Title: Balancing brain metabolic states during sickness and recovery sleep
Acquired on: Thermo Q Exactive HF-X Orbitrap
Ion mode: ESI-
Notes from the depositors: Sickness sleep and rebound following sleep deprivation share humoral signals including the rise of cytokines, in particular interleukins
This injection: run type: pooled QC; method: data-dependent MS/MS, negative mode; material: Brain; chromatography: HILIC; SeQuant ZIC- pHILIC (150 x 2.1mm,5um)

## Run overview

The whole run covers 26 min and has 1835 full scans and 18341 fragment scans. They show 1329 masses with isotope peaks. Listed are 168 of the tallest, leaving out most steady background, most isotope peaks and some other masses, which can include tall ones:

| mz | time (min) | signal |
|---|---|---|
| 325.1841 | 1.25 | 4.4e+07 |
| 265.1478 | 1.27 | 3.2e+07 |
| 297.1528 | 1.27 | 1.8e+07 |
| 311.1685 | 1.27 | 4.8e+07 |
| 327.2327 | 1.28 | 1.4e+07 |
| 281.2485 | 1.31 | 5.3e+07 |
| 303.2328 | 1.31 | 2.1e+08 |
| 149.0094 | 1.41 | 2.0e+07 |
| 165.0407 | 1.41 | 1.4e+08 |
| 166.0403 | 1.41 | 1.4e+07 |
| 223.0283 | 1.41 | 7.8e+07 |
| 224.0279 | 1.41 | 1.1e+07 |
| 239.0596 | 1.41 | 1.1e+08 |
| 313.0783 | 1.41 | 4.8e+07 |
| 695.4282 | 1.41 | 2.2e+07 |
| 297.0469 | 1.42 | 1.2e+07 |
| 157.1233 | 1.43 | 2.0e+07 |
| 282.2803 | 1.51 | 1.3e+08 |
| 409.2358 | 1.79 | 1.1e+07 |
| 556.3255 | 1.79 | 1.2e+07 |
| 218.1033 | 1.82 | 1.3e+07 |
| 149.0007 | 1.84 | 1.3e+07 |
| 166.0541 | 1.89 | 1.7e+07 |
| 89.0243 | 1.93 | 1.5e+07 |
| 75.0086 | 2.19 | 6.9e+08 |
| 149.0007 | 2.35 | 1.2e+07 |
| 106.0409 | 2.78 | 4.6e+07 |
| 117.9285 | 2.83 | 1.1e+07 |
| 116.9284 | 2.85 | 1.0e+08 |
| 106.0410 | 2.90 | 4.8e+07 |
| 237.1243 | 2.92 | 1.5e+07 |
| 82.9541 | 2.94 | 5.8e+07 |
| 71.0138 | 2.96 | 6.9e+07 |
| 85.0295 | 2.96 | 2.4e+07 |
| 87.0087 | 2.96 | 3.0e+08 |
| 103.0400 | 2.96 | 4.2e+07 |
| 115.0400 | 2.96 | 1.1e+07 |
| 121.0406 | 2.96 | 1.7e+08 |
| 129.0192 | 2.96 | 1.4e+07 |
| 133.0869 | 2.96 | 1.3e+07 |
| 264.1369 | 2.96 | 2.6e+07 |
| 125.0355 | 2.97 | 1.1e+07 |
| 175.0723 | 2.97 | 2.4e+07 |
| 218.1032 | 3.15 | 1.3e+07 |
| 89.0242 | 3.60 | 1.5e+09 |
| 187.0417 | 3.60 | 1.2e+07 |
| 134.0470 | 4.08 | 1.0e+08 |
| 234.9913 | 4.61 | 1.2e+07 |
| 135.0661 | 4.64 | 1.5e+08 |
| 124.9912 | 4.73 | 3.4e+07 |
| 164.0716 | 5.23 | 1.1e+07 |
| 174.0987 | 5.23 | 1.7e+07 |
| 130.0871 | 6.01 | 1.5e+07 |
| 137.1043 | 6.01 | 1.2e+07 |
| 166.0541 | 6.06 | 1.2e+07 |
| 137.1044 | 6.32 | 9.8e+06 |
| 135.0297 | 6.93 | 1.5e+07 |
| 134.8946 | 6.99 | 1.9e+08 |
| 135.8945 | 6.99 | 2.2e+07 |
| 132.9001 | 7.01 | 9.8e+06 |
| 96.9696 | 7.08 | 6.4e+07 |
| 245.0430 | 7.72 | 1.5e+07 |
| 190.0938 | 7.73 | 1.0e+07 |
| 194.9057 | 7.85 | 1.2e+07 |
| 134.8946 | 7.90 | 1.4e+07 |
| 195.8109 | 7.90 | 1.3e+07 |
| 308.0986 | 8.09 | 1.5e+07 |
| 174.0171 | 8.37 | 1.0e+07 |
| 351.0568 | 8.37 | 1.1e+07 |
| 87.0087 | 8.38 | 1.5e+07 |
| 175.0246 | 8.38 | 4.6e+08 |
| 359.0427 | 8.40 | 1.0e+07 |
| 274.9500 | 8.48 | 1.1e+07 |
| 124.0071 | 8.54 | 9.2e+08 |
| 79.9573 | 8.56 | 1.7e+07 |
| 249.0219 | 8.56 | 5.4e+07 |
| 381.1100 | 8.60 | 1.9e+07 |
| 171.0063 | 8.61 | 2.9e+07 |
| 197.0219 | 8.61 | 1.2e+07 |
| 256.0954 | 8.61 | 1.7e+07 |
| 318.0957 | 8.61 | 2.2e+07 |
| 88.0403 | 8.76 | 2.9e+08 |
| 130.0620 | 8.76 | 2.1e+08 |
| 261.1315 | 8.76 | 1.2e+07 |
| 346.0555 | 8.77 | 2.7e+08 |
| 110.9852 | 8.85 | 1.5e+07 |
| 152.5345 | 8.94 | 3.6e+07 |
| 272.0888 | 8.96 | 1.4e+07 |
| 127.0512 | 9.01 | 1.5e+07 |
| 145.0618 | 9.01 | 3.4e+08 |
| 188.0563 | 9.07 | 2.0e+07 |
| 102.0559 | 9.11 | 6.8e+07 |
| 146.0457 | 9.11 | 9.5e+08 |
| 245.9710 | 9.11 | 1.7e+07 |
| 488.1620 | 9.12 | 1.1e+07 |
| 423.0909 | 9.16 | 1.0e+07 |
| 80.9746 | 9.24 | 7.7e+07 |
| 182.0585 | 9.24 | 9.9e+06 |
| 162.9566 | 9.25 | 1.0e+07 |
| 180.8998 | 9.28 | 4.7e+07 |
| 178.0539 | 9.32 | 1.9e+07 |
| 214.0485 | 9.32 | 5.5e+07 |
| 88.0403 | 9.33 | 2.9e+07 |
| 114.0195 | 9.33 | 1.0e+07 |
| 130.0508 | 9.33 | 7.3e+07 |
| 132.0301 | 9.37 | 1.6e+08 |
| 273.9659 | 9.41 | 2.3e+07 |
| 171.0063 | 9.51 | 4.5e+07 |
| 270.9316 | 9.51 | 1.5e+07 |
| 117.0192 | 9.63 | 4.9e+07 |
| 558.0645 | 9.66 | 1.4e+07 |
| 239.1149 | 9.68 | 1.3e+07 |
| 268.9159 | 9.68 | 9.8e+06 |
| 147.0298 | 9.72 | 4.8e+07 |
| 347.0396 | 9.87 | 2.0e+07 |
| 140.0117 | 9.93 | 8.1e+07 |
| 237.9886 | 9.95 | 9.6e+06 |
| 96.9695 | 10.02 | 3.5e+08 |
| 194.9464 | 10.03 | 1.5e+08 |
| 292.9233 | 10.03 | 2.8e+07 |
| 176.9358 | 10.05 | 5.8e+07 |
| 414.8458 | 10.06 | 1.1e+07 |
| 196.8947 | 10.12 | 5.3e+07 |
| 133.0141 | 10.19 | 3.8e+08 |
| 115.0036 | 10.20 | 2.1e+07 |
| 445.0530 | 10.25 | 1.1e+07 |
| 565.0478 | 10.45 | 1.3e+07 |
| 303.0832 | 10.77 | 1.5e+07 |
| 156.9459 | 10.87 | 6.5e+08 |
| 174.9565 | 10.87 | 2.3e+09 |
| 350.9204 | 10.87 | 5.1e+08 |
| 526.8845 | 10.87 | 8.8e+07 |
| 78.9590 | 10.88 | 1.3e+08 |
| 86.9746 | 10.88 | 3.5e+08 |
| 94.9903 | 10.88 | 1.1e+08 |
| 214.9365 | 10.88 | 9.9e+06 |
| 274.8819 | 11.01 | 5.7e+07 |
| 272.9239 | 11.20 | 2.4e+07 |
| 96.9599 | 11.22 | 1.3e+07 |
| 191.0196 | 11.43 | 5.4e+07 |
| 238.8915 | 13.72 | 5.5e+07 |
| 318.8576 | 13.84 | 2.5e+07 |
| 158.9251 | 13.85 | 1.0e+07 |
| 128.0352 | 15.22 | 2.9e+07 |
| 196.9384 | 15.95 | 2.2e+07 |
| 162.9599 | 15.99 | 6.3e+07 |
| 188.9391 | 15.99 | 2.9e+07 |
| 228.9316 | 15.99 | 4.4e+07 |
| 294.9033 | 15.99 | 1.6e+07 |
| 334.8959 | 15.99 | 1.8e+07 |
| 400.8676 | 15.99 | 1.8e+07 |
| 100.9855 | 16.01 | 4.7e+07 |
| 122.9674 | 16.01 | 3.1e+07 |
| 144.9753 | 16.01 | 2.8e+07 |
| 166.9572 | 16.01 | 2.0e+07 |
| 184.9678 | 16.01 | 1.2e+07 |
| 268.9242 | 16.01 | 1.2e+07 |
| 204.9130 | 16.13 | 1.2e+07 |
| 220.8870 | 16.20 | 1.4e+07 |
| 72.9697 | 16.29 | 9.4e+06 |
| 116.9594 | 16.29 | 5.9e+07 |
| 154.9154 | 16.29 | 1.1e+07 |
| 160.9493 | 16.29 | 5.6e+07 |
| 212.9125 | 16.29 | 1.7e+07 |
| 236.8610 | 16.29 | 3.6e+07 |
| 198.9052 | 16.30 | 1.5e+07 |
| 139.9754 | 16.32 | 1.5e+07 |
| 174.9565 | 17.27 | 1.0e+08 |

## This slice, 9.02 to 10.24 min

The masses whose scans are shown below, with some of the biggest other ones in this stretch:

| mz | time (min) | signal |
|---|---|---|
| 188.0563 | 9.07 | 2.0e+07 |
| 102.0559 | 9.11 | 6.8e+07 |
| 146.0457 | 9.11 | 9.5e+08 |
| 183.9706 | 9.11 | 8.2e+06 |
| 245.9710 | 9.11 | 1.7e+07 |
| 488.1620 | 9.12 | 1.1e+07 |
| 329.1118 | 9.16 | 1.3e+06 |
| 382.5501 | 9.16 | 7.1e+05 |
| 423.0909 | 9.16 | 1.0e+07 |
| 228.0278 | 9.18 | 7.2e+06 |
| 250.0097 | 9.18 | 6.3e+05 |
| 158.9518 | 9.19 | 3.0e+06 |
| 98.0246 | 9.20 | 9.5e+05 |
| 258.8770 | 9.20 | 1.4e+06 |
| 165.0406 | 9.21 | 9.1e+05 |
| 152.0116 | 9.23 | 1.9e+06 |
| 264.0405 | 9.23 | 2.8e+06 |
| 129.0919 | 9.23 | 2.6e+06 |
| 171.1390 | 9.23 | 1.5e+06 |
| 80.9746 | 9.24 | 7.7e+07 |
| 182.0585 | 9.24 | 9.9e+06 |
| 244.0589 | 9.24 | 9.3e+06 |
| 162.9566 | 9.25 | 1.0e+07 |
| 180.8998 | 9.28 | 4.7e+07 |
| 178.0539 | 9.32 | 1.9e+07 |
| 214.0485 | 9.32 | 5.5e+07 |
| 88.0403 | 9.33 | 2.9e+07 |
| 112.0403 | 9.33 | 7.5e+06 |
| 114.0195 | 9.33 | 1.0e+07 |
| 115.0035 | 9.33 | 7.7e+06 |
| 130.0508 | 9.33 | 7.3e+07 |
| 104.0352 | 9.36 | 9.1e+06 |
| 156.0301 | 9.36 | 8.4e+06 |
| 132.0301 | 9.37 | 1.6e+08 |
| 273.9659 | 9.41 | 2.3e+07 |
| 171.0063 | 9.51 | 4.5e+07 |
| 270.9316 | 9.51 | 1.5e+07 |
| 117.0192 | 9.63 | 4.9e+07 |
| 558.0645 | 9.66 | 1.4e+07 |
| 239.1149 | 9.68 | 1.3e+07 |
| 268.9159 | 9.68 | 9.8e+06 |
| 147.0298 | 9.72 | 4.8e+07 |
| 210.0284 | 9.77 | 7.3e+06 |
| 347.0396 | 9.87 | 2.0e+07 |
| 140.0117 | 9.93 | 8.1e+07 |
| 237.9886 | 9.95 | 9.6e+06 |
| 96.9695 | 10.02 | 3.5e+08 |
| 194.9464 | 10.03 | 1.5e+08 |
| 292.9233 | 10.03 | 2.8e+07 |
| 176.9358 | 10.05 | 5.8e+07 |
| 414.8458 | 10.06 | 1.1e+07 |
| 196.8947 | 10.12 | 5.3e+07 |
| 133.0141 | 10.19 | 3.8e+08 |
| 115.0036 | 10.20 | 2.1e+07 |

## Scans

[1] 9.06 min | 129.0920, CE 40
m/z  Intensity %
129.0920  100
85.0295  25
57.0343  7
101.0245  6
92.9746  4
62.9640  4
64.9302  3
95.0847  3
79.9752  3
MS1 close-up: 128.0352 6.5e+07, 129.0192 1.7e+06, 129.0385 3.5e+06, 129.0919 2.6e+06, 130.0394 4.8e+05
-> C7H13O2-; most likely C7H14O2 as [M-H]-. No structure assigned. This scan alone may not settle the call. (p = 0.79) The spectrum may be mixed.
Peak assignments: 57.0343: C3H5O- loss of C4H8O | 85.0295: C4H5O2- loss of C3H8 | 129.0920: C7H13O2- precursor
Possible structures for C7H14O2 [M-H]- (probability): 3,4-dimethyl valeric acid, CC(C)C(C)CC(=O)O 0.12 | 2,2-Dimethylpentanoic acid, CCCC(C)(C)C(=O)O 0.03 | CCCC(C)CC(=O)O 0.03 | something else 0.82

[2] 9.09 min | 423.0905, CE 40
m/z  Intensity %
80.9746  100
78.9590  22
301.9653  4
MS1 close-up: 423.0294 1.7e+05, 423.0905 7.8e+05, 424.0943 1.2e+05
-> Tentative composition C12H24O14P-. This scan alone may not settle the call. (p = 0.85).
Peak assignments: 78.9590: O3P- | 80.9746: H2O3P-

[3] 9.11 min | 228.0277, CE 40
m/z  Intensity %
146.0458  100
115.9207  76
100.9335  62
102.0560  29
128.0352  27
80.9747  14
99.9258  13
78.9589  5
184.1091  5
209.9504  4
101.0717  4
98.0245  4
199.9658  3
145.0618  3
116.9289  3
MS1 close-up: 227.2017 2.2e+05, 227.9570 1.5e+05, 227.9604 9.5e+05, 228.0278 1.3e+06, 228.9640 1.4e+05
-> Tentative composition C5H11NO7P-. (p = 0.63).
Peak assignments: 78.9589: O3P- loss of C5H11NO4 | 80.9747: H2O3P- loss of C5H9NO4 | 98.0245: C4H4NO2- | 102.0560: C4H8NO2- loss of CH3O5P | 128.0352: C5H6NO3- | 146.0458: C5H8NO4- loss of H3O3P

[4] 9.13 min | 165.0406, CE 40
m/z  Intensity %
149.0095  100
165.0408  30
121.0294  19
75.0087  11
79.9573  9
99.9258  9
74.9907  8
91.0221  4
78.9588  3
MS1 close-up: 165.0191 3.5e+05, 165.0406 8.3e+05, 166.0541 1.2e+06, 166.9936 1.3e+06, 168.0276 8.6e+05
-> Tentatively Xylonic acid, O=C(O)C(O)C(O)C(O)CO (C5H10O6, [M-H]-). (p = 0.64). Class: Organooxygen compounds. This scan alone may not settle the call.
Peak assignments: 75.0087: C2H3O3- loss of C3H6O3 | 149.0095: C4H5O6- loss of CH4 | 165.0408: C5H9O6- precursor
Possible structures for C5H10O6 [M-H]- (probability): Xylonic acid, O=C(O)C(O)C(O)C(O)CO 0.64 | something else 0.36

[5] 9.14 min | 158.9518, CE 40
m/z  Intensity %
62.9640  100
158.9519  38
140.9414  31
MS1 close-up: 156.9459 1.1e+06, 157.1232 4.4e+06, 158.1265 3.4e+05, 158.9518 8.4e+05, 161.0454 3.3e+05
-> Likely inorganic or metal-containing ion. (p = 0.80)

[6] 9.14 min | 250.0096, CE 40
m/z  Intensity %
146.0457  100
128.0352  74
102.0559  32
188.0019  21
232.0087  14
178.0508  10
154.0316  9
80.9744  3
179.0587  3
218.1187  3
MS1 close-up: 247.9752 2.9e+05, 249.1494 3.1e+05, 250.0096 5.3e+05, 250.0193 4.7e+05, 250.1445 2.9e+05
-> Unknown. The spectrum may be mixed.

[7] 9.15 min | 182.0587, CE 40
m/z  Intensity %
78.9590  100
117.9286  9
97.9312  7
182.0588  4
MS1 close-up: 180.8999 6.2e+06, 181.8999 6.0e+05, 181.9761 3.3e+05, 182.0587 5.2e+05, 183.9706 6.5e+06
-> Likely inorganic or metal-containing ion. (p = 0.80) The spectrum may be mixed.

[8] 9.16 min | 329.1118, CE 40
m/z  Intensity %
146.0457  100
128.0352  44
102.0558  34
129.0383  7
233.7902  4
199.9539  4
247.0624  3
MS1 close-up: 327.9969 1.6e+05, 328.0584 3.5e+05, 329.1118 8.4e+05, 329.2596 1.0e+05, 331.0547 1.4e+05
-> Fragments with one fitting formula: 146.0457 C5H8NO4-, 128.0352 C5H6NO3-, 102.0558 C4H8NO2-.

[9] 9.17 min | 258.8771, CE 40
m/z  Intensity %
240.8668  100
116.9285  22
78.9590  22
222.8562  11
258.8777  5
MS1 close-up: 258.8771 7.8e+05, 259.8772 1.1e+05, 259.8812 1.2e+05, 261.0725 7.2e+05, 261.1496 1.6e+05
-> Likely inorganic or metal-containing ion. (p = 0.80)

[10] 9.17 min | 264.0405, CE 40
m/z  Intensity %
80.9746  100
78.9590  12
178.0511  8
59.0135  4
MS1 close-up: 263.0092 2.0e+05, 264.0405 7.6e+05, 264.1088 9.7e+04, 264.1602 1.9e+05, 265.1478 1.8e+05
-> Likely inorganic or metal-containing ion. (p = 0.80)

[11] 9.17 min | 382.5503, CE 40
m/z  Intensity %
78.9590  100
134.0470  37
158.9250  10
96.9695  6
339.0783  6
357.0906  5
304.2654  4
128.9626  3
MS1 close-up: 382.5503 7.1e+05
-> Likely inorganic or metal-containing ion. (p = 0.80)

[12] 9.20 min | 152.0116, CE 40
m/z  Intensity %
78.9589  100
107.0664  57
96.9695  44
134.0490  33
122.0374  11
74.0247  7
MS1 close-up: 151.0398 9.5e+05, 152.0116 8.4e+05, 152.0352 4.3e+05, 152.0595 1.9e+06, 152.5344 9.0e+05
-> C3H7NO4P-; most likely C3H8NO4P as [M-H]-. No structure assigned. This scan alone may not settle the call. (p = 0.85) The spectrum may be mixed.
Peak assignments: 78.9589: O3P- loss of C3H7NO | 96.9695: H2O4P- loss of C3H5N
Possible structures for C3H8NO4P [M-H]- (probability): 1-aminoprop-2-enyl dihydrogen phosphate, C=CC(N)OP(=O)(O)O 0.06 | (prop-2-enylamino) dihydrogen phosphate, C=CCNOP(=O)(O)O 0.03 | (1-aminocyclopropyl) dihydrogen phosphate, NC1(OP(=O)(O)O)CC1 0.03 | something else 0.88

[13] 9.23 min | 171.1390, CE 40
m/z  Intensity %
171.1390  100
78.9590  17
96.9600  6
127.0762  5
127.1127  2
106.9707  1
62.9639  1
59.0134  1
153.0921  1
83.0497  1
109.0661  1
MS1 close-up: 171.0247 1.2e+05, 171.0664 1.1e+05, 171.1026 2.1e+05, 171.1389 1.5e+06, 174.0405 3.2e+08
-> C10H19O2-; most likely C10H20O2 as [M-H]-. No structure assigned.

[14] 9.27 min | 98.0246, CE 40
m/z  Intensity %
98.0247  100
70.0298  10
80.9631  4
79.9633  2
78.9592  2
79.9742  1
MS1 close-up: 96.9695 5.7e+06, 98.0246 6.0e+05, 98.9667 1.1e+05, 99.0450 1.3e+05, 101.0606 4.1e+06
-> The ion is C4H4NO2-. (p = 0.96).
Peak assignments: 70.0298: C3H4NO- loss of CO | 98.0247: C4H4NO2- precursor

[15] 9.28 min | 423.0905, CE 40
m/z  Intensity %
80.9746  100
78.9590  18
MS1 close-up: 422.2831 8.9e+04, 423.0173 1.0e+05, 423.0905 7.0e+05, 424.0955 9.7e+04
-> Tentative composition C12H24O14P-. (p = 0.87).
Peak assignments: 78.9590: O3P- | 80.9746: H2O3P-

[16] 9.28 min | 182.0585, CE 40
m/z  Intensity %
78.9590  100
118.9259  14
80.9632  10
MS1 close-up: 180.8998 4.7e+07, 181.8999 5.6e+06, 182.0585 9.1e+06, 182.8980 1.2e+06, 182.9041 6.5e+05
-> C5H13NO4P-; most likely C5H14NO4P as [M-H]-. No structure assigned. (p = 0.87).
Peak assignments: 78.9590: O3P- loss of C5H13NO

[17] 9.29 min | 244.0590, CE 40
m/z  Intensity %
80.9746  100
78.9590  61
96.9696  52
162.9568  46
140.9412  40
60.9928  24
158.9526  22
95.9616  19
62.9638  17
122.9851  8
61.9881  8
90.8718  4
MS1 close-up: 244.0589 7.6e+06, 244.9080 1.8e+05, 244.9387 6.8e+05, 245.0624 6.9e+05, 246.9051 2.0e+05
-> Formula candidates: C6H15NO7P-, score 0.90. Assuming C6H15NO7P-: fragments: 122.9851 C2H4O4P-, 96.9696 H2O4P-, 80.9746 H2O3P-, 78.9590 O3P-, 60.9928 CHO3-.

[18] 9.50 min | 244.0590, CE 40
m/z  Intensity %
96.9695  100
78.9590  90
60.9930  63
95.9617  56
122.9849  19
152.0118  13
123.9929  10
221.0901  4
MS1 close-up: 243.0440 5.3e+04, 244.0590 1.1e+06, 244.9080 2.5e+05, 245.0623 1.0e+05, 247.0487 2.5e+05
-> Formula only (level 4): ion C6H15NO7P-; adduct uncertain.
Peak assignments: 60.9930: CHO3- loss of C5H14NO4P | 78.9590: O3P- loss of C6H15NO4 | 96.9695: H2O4P- loss of C6H13NO3 | 122.9849: C2H4O4P- loss of C4H11NO3 | 152.0118: C3H7NO4P- loss of C3H8O3

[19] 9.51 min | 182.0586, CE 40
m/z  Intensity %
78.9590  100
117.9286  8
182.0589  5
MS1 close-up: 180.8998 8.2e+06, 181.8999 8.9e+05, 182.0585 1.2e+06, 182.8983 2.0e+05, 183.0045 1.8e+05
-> C5H13NO4P-; most likely C5H14NO4P as [M-H]-. No structure assigned. (p = 0.98).
Peak assignments: 78.9590: O3P- loss of C5H13NO | 182.0589: C5H13NO4P- precursor
Possible structures for C5H14NO4P [M-H]- (probability): Phosphocholine, C[N+](C)(C)CCOP(=O)([O-])O 0.22 | something else 0.78

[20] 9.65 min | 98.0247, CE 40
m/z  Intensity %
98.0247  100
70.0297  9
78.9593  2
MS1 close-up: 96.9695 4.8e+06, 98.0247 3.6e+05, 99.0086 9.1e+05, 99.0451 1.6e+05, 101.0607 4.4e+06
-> The ion is C4H4NO2-. (p = 1.00).
Peak assignments: 70.0297: C3H4NO- loss of CO | 98.0247: C4H4NO2- precursor

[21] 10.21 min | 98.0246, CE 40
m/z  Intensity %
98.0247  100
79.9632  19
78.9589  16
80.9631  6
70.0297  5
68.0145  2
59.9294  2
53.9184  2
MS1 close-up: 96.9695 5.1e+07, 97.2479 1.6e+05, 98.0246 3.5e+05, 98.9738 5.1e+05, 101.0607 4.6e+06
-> The ion is C4H4NO2-.

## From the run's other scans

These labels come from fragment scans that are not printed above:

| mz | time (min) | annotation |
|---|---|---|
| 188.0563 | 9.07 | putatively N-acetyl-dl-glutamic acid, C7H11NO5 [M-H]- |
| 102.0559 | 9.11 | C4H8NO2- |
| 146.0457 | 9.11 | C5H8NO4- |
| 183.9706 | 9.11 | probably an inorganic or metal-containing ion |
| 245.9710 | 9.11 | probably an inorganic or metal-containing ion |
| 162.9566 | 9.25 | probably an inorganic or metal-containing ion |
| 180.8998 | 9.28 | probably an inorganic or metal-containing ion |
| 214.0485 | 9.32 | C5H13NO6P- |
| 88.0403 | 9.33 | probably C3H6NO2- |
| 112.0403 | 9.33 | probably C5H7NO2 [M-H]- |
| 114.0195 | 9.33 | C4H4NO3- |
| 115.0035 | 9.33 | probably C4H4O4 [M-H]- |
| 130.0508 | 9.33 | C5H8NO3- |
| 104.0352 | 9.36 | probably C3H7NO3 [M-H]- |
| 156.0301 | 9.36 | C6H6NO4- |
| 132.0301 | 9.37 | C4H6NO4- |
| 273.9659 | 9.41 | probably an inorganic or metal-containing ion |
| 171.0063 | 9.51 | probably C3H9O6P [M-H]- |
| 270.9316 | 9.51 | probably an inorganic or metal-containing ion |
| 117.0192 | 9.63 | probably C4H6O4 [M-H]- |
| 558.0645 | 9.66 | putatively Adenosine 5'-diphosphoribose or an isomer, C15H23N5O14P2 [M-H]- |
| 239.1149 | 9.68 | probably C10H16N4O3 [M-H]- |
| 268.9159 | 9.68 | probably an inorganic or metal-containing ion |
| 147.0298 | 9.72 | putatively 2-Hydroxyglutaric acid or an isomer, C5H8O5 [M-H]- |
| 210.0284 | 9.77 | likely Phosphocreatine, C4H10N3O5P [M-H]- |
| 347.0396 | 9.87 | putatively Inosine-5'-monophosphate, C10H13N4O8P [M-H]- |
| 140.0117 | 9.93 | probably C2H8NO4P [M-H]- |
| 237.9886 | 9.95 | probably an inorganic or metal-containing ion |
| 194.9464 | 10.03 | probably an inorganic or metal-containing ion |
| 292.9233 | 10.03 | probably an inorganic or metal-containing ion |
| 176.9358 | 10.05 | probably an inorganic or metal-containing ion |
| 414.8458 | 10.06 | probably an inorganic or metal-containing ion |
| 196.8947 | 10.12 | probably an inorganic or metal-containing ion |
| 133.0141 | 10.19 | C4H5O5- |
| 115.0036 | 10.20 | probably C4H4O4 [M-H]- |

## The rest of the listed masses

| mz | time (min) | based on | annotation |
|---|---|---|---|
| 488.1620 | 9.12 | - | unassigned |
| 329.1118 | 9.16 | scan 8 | unassigned |
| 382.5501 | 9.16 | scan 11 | probably an inorganic or metal-containing ion |
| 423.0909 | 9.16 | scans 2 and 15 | tentatively C12H24O14P- |
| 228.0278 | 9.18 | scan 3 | tentatively C5H11NO7P- |
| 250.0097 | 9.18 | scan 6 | unassigned |
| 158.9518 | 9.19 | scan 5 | probably an inorganic or metal-containing ion |
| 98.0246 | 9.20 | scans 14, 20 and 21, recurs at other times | C4H4NO2- (perhaps background, or a peak's tail) |
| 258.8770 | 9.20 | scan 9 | probably an inorganic or metal-containing ion |
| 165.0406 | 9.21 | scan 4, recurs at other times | tentatively Xylonic acid, C5H10O6 [M-H]- (perhaps background, or a peak's tail) |
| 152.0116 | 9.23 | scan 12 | probably C3H8NO4P [M-H]- (the spectrum may be mixed) |
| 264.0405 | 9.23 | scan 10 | probably an inorganic or metal-containing ion |
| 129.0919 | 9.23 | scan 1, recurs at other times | probably C7H14O2 [M-H]- (the spectrum may be mixed) (perhaps background, or a peak's tail) |
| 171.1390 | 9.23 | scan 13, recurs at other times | probably C10H20O2 [M-H]- (perhaps background, or a peak's tail) |
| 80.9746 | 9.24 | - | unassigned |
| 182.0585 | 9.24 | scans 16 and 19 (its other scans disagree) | probably C5H14NO4P [M-H]- |
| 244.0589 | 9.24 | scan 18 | C6H15NO7P- |
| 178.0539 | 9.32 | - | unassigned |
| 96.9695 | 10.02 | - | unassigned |